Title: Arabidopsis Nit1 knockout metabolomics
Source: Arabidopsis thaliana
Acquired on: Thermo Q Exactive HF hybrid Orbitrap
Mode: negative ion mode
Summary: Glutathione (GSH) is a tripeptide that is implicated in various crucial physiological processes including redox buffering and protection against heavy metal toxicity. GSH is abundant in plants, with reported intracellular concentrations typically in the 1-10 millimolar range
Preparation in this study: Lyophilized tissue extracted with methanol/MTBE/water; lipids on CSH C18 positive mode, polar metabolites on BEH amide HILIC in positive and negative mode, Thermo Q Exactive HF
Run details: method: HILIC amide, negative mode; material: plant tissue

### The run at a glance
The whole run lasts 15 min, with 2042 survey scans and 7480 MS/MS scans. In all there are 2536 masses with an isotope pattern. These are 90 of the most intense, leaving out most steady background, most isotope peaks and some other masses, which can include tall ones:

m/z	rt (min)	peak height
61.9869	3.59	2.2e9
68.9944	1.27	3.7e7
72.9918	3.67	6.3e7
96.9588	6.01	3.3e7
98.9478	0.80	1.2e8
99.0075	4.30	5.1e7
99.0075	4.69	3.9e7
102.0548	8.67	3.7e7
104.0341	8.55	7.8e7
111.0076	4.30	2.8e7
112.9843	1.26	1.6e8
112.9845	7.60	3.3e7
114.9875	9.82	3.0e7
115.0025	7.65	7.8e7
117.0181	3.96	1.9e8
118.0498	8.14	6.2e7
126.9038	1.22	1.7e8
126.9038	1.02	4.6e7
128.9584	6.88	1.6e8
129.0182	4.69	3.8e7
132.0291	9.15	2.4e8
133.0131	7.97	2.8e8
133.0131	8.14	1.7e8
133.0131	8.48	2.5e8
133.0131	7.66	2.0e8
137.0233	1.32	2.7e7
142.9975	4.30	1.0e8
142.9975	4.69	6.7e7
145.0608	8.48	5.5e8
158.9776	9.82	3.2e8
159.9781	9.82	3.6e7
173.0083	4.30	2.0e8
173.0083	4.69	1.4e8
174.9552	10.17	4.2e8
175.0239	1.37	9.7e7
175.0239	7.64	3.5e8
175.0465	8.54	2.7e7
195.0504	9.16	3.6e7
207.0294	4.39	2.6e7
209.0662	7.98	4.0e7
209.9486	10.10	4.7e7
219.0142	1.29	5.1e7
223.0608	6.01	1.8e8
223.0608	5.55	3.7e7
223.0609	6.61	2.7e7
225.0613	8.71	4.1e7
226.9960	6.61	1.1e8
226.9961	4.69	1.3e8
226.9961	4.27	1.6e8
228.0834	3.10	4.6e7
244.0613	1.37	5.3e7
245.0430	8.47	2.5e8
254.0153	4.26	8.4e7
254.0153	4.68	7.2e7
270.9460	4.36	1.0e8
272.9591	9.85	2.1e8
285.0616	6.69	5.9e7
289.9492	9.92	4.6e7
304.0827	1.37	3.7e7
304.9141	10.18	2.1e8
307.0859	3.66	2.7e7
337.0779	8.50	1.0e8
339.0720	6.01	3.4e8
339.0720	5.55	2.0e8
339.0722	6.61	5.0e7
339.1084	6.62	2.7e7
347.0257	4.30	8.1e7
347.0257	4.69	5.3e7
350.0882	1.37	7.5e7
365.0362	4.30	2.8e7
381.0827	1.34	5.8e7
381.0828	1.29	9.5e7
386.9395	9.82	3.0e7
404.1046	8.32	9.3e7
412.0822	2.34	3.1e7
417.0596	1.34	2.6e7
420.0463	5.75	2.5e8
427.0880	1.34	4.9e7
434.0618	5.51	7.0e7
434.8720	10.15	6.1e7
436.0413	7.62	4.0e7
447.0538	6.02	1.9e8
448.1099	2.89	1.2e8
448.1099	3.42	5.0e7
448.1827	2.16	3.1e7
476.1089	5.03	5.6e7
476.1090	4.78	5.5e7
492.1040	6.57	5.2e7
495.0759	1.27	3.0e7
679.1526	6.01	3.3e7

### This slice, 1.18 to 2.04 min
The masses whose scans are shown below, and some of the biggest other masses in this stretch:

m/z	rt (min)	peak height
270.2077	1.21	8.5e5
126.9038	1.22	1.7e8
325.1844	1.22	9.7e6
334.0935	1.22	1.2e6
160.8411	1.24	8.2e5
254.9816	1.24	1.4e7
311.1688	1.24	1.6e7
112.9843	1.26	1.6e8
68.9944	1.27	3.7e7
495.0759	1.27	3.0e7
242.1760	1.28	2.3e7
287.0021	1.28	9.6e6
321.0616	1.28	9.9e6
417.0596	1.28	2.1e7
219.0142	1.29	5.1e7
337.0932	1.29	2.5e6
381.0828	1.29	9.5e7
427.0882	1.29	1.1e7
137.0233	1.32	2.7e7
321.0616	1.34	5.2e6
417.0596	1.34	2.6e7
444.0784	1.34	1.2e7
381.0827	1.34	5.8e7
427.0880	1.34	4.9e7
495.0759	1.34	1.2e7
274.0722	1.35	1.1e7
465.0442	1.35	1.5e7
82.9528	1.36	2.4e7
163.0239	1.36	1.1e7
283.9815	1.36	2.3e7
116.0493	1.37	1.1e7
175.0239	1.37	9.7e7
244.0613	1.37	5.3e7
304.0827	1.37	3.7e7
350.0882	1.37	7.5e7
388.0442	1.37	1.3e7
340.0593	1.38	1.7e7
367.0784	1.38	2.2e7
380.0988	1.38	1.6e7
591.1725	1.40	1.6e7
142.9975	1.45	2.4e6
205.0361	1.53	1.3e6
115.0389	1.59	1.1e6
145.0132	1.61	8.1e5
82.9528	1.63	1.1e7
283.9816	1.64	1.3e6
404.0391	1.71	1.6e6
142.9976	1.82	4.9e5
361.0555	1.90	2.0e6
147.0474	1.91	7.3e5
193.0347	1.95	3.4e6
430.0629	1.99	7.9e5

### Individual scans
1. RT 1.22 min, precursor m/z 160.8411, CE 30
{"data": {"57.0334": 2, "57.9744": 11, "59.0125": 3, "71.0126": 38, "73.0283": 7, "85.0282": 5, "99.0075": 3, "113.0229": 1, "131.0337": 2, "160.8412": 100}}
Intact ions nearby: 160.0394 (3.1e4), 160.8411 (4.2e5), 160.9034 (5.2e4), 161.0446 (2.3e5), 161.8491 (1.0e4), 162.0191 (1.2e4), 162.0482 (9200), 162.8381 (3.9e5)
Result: Likely inorganic or metal-containing ion. This scan alone may not settle the call.

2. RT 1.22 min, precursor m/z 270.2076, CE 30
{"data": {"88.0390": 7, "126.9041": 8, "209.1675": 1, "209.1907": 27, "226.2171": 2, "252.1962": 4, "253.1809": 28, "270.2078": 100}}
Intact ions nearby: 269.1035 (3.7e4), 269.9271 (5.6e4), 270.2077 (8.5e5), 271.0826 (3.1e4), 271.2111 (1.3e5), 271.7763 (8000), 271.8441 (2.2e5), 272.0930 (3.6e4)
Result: Losses from the precursor: H2O to 252.1962. Fragments with one fitting formula: 88.0390 C3H6NO2-.

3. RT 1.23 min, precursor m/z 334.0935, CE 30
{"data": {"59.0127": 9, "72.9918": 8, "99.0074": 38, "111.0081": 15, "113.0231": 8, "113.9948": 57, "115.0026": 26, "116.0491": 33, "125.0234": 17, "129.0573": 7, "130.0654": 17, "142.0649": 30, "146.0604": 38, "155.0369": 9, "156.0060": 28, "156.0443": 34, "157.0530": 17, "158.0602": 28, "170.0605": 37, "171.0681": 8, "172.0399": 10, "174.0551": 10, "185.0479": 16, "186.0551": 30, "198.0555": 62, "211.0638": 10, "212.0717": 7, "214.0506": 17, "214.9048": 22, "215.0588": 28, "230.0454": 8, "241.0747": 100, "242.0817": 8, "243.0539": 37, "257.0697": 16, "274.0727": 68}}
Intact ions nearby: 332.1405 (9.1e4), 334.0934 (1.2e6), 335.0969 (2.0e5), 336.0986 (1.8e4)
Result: Tentative composition C16H16NO7-.
Assigned peaks: 59.0127 = C2H3O2- | 72.9918 = C2HO3- | 99.0074 = C4H3O3- | 111.0081 = C5H3O3- | 113.0231 = C5H5O3- | 115.0026 = C4H3O4- | 116.0491 = C8H6N- | 125.0234 = C6H5O3- | 130.0654 = C9H8N- | 142.0649 = C10H8N- | 146.0604 = C9H8NO- | 156.0443 = C10H6NO- | 158.0602 = C10H8NO- | 170.0605 = C11H8NO- | 172.0399 = C10H6NO2- | 174.0551 = C10H8NO2- | 186.0551 = C11H8NO2- | 198.0555 = C12H8NO2- | 214.0506 = C12H8NO3- | 230.0454 = C12H8NO4- | 242.0817 = C14H12NO3- (loss of C2H4O4)

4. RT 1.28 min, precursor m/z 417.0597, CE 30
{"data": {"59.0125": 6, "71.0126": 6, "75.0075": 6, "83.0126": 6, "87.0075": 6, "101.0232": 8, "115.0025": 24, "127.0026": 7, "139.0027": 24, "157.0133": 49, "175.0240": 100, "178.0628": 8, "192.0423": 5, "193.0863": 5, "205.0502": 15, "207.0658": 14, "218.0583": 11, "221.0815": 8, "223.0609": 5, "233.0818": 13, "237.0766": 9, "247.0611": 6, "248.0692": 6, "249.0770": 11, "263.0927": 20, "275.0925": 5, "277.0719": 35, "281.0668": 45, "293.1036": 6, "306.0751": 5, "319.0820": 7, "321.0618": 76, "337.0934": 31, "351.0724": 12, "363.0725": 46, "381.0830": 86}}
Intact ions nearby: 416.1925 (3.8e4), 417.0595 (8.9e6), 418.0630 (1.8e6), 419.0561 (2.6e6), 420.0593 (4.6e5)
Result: The ion is C17H18ClO10-. This ion alone may not settle the call.

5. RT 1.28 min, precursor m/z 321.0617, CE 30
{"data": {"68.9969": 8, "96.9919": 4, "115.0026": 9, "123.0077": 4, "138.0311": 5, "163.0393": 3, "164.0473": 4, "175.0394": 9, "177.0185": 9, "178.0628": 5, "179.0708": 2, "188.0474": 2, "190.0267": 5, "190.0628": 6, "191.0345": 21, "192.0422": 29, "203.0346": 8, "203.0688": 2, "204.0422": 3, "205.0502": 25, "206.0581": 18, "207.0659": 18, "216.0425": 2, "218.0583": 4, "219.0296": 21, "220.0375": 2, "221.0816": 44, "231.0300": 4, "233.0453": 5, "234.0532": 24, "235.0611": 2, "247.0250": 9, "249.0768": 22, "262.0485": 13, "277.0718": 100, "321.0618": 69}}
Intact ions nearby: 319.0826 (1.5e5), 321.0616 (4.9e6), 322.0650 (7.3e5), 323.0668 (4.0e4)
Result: Fragments with one fitting formula: 115.0026 C4H3O4-. Ranked ion formulas (unconfirmed): C16H9N4O4- 0.08.

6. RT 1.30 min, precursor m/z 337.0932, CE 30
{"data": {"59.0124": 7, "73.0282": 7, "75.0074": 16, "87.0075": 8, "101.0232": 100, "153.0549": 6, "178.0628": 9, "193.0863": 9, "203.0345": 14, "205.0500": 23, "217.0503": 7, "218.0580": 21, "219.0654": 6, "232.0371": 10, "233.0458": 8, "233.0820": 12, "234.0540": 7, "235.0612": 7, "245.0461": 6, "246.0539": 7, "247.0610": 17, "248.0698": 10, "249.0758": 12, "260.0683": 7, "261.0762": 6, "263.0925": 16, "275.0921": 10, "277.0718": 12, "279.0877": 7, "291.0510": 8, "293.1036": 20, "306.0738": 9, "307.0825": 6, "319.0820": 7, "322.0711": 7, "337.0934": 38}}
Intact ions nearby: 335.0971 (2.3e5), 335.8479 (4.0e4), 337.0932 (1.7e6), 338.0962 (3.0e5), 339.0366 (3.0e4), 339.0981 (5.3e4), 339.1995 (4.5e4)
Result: Tentative composition C16H17O8-.
Assigned peaks: 59.0124 = C2H3O2- | 73.0282 = C3H5O2- | 75.0074 = C2H3O3- | 87.0075 = C3H3O3- | 101.0232 = C4H5O3- | 153.0549 = C8H9O3- | 193.0863 = C11H13O3- | 203.0345 = C11H7O4- | 205.0500 = C11H9O4- | 217.0503 = C12H9O4- | 219.0654 = C12H11O4- | 247.0610 = C13H11O5- (loss of C3H6O3) | 249.0758 = C13H13O5- (loss of C3H4O3) | 261.0762 = C14H13O5- (loss of C2H4O3) | 275.0921 = C15H15O5- (loss of CH2O3) | 319.0820 = C16H15O7- (loss of H2O) | 337.0934 = precursor

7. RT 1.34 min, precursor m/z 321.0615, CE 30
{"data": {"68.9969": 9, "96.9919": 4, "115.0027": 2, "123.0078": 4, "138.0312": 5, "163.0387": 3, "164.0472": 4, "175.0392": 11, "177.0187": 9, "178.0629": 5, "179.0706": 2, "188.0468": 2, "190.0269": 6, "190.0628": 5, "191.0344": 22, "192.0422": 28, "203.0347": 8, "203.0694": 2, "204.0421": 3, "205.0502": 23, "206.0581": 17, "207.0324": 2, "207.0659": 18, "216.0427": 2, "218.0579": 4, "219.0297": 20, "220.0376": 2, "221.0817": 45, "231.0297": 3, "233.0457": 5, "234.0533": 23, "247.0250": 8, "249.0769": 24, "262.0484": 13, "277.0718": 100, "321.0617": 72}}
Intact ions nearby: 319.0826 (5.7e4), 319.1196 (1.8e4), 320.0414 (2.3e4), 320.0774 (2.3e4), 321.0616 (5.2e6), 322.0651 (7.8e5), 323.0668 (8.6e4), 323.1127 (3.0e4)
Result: Ion C15H13O8-, likely [M-H]- of C15H14O8; structure open.
Assigned peaks: 68.9969 = C3HO2- | 175.0392 = C10H7O3- | 177.0187 = C9H5O4- | 191.0344 = C10H7O4- | 203.0347 = C11H7O4- | 205.0502 = C11H9O4- | 207.0659 = C11H11O4- | 219.0297 = C11H7O5- | 221.0817 = C12H13O4- (loss of C3O4) | 321.0617 = precursor

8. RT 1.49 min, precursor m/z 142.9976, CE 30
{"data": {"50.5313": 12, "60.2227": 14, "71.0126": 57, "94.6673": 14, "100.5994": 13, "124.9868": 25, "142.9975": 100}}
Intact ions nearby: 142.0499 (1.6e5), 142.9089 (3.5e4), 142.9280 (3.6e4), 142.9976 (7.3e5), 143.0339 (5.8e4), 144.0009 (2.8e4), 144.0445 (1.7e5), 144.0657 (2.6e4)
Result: Tentative composition C5H3O5-. This scan alone may not settle the call.
Assigned peaks: 71.0126 = C3H3O2- (loss of C2O3) | 142.9975 = precursor

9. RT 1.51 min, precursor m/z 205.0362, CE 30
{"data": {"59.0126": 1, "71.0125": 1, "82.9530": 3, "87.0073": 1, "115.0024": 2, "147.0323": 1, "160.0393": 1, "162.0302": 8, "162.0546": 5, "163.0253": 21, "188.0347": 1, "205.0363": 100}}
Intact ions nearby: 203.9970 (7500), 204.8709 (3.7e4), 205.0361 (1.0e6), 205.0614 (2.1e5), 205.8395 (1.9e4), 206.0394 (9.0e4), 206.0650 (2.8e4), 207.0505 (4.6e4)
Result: Losses from the precursor: C2H2O to 163.0253. Fragments with one fitting formula: 71.0125 C3H3O2-, 59.0126 C2H3O2-. Ranked ion formulas (unconfirmed): C8H5N4O3- 0.88.

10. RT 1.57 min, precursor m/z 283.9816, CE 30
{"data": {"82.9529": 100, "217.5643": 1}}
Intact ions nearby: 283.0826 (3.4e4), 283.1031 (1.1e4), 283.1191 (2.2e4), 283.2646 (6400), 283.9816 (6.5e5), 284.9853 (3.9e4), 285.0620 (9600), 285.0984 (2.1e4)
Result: Likely inorganic or metal-containing ion. This scan alone may not settle the call.

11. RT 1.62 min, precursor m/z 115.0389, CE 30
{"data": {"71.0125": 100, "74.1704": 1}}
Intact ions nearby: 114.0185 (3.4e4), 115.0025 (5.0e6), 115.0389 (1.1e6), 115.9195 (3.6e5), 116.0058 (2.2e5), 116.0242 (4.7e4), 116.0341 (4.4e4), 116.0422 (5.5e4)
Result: Tentative composition C5H7O3-. This scan alone may not settle the call. The spectrum may be mixed.
Assigned peaks: 71.0125 = C3H3O2- (loss of C2H4O)

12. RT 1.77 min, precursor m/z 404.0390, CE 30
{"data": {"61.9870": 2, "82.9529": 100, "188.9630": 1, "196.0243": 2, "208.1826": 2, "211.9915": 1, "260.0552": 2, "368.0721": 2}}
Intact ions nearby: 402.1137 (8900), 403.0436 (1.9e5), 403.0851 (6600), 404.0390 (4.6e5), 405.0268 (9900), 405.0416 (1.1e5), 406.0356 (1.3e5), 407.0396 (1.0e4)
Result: Likely inorganic or metal-containing ion.

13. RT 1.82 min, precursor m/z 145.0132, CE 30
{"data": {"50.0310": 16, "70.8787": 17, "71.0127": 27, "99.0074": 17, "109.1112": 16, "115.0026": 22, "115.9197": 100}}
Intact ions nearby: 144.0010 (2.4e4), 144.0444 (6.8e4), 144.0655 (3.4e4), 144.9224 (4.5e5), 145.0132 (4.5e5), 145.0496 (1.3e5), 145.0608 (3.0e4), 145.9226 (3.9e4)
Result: Tentative composition C5H5O5-. Much of the strong signal is not assigned to this ion. The spectrum may be mixed.

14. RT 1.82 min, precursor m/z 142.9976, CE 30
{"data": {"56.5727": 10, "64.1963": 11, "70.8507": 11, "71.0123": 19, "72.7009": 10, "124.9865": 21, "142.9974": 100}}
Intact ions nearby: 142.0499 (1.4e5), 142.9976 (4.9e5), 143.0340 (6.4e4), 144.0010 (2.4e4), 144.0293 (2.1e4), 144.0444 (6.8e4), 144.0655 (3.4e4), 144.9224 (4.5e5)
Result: Tentative composition C5H3O5-. This scan alone may not settle the call.

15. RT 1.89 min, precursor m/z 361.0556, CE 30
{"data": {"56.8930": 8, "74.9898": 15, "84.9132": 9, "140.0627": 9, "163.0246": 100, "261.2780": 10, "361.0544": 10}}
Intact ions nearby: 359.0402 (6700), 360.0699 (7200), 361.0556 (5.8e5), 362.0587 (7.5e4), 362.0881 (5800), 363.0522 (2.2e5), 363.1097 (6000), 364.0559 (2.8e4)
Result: Ranked ion formulas (unconfirmed): C18H17O4S2- 0.26.

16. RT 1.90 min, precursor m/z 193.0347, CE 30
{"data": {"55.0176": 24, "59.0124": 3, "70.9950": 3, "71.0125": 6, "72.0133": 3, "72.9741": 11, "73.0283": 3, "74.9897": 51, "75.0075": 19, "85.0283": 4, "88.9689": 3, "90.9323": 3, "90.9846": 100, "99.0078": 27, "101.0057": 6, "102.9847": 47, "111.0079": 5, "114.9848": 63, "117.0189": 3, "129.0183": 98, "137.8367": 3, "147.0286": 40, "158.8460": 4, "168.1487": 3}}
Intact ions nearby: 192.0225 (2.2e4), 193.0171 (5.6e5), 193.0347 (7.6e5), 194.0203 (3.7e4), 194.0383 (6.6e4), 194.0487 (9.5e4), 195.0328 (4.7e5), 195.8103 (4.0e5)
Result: The ion is C6H9O7-. Much of the strong signal is not assigned to this ion.

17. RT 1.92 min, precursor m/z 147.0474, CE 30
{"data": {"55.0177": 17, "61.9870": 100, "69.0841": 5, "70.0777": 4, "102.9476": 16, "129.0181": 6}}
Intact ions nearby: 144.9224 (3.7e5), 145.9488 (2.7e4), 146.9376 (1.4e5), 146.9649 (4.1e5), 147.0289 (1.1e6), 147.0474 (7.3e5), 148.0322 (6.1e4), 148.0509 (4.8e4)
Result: Tentative composition C6H9O4-. What was isolated is the M+2 isotope of that ion. The spectrum may be mixed.

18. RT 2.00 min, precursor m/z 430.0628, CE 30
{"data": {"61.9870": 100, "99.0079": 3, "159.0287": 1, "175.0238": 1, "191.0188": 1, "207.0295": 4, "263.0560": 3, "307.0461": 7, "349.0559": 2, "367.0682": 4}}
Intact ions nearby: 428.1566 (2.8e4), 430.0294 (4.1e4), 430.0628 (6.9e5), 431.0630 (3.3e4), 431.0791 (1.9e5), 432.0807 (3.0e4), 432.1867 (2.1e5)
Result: Ranked ion formulas (unconfirmed): C13H20NO13S- 0.25.

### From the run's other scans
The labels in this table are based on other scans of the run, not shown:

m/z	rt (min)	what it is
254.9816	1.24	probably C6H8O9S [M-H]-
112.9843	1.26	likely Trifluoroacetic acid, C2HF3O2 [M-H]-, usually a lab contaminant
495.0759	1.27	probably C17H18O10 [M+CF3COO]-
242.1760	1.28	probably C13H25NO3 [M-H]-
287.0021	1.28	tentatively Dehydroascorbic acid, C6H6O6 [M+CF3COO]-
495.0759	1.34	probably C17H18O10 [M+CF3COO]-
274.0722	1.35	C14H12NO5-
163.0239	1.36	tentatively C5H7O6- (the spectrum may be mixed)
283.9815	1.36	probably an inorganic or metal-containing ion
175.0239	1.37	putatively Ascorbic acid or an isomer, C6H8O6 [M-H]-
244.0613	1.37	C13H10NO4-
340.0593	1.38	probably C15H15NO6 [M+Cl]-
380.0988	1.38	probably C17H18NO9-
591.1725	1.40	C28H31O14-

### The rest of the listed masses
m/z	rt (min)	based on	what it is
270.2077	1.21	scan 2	not assigned
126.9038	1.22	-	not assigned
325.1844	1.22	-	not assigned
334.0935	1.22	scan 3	tentatively C16H16NO7-
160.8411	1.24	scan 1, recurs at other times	probably an inorganic or metal-containing ion (perhaps background, or a peak's tail)
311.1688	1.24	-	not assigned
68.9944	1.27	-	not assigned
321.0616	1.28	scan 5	not assigned
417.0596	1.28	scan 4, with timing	probably [M+Cl]- of the molecule that gives 495.0759 (C17H18O10)
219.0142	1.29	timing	probably [M+HCOO]- of the molecule that gives 287.0021 (tentatively Dehydroascorbic acid)
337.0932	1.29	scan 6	tentatively C16H17O8-
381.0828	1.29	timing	probably [M-H]- of the molecule that gives 495.0759 (C17H18O10)
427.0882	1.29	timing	probably [M+HCOO]- of the molecule that gives 495.0759 (C17H18O10)
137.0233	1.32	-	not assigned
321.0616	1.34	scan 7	probably C15H14O8 [M-H]-
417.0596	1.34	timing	probably [M+Cl]- of the molecule that gives 495.0759 (C17H18O10)
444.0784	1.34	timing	probably [M+NO3]- of the molecule that gives 495.0759 (C17H18O10)
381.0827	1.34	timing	probably [M-H]- of the molecule that gives 495.0759 (C17H18O10)
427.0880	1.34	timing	probably [M+HCOO]- of the molecule that gives 495.0759 (C17H18O10)
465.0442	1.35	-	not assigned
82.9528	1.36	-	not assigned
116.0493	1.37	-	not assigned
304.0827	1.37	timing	probably [M-H]- of the molecule that gives 340.0593 (C15H15NO6)
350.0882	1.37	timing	probably [M+HCOO]- of the molecule that gives 340.0593 (C15H15NO6)
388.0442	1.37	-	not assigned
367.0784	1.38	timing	probably [M+NO3]- of the molecule that gives 340.0593 (C15H15NO6)
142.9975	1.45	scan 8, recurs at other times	tentatively C5H3O5- (perhaps background, or a peak's tail)
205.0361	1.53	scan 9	not assigned
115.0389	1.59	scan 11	tentatively C5H7O3- (the spectrum may be mixed)
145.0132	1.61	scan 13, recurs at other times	tentatively C5H5O5- (the spectrum may be mixed) (perhaps background, or a peak's tail)
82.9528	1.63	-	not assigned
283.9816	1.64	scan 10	probably an inorganic or metal-containing ion
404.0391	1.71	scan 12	probably an inorganic or metal-containing ion
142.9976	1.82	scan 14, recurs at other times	tentatively C5H3O5- (perhaps background, or a peak's tail)
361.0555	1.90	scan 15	not assigned
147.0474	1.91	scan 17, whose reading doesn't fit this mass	not assigned
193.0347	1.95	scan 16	probably C6H9O7- (the spectrum may be mixed)
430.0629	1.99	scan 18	not assigned

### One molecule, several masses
- At 1.27 min, 4 masses probably come from one molecule, C17H18O10: 495.0759 [M+CF3COO]-, 381.0828 [M-H]-, 427.0882 [M+HCOO]- and 417.0596 [M+Cl]-.
- At 1.28 min, 2 masses probably come from one molecule, tentatively Dehydroascorbic acid (C6H6O6): 287.0021 [M+CF3COO]- and 219.0142 [M+HCOO]-.
- At 1.34 min, 5 masses probably come from one molecule, C17H18O10: 495.0759 [M+CF3COO]-, 381.0827 [M-H]-, 427.0880 [M+HCOO]-, 417.0596 [M+Cl]- and 444.0784 [M+NO3]-.
- At 1.38 min, 4 masses probably come from one molecule, C15H15NO6: 340.0593 [M+Cl]-, 304.0827 [M-H]-, 350.0882 [M+HCOO]- and 367.0784 [M+NO3]-.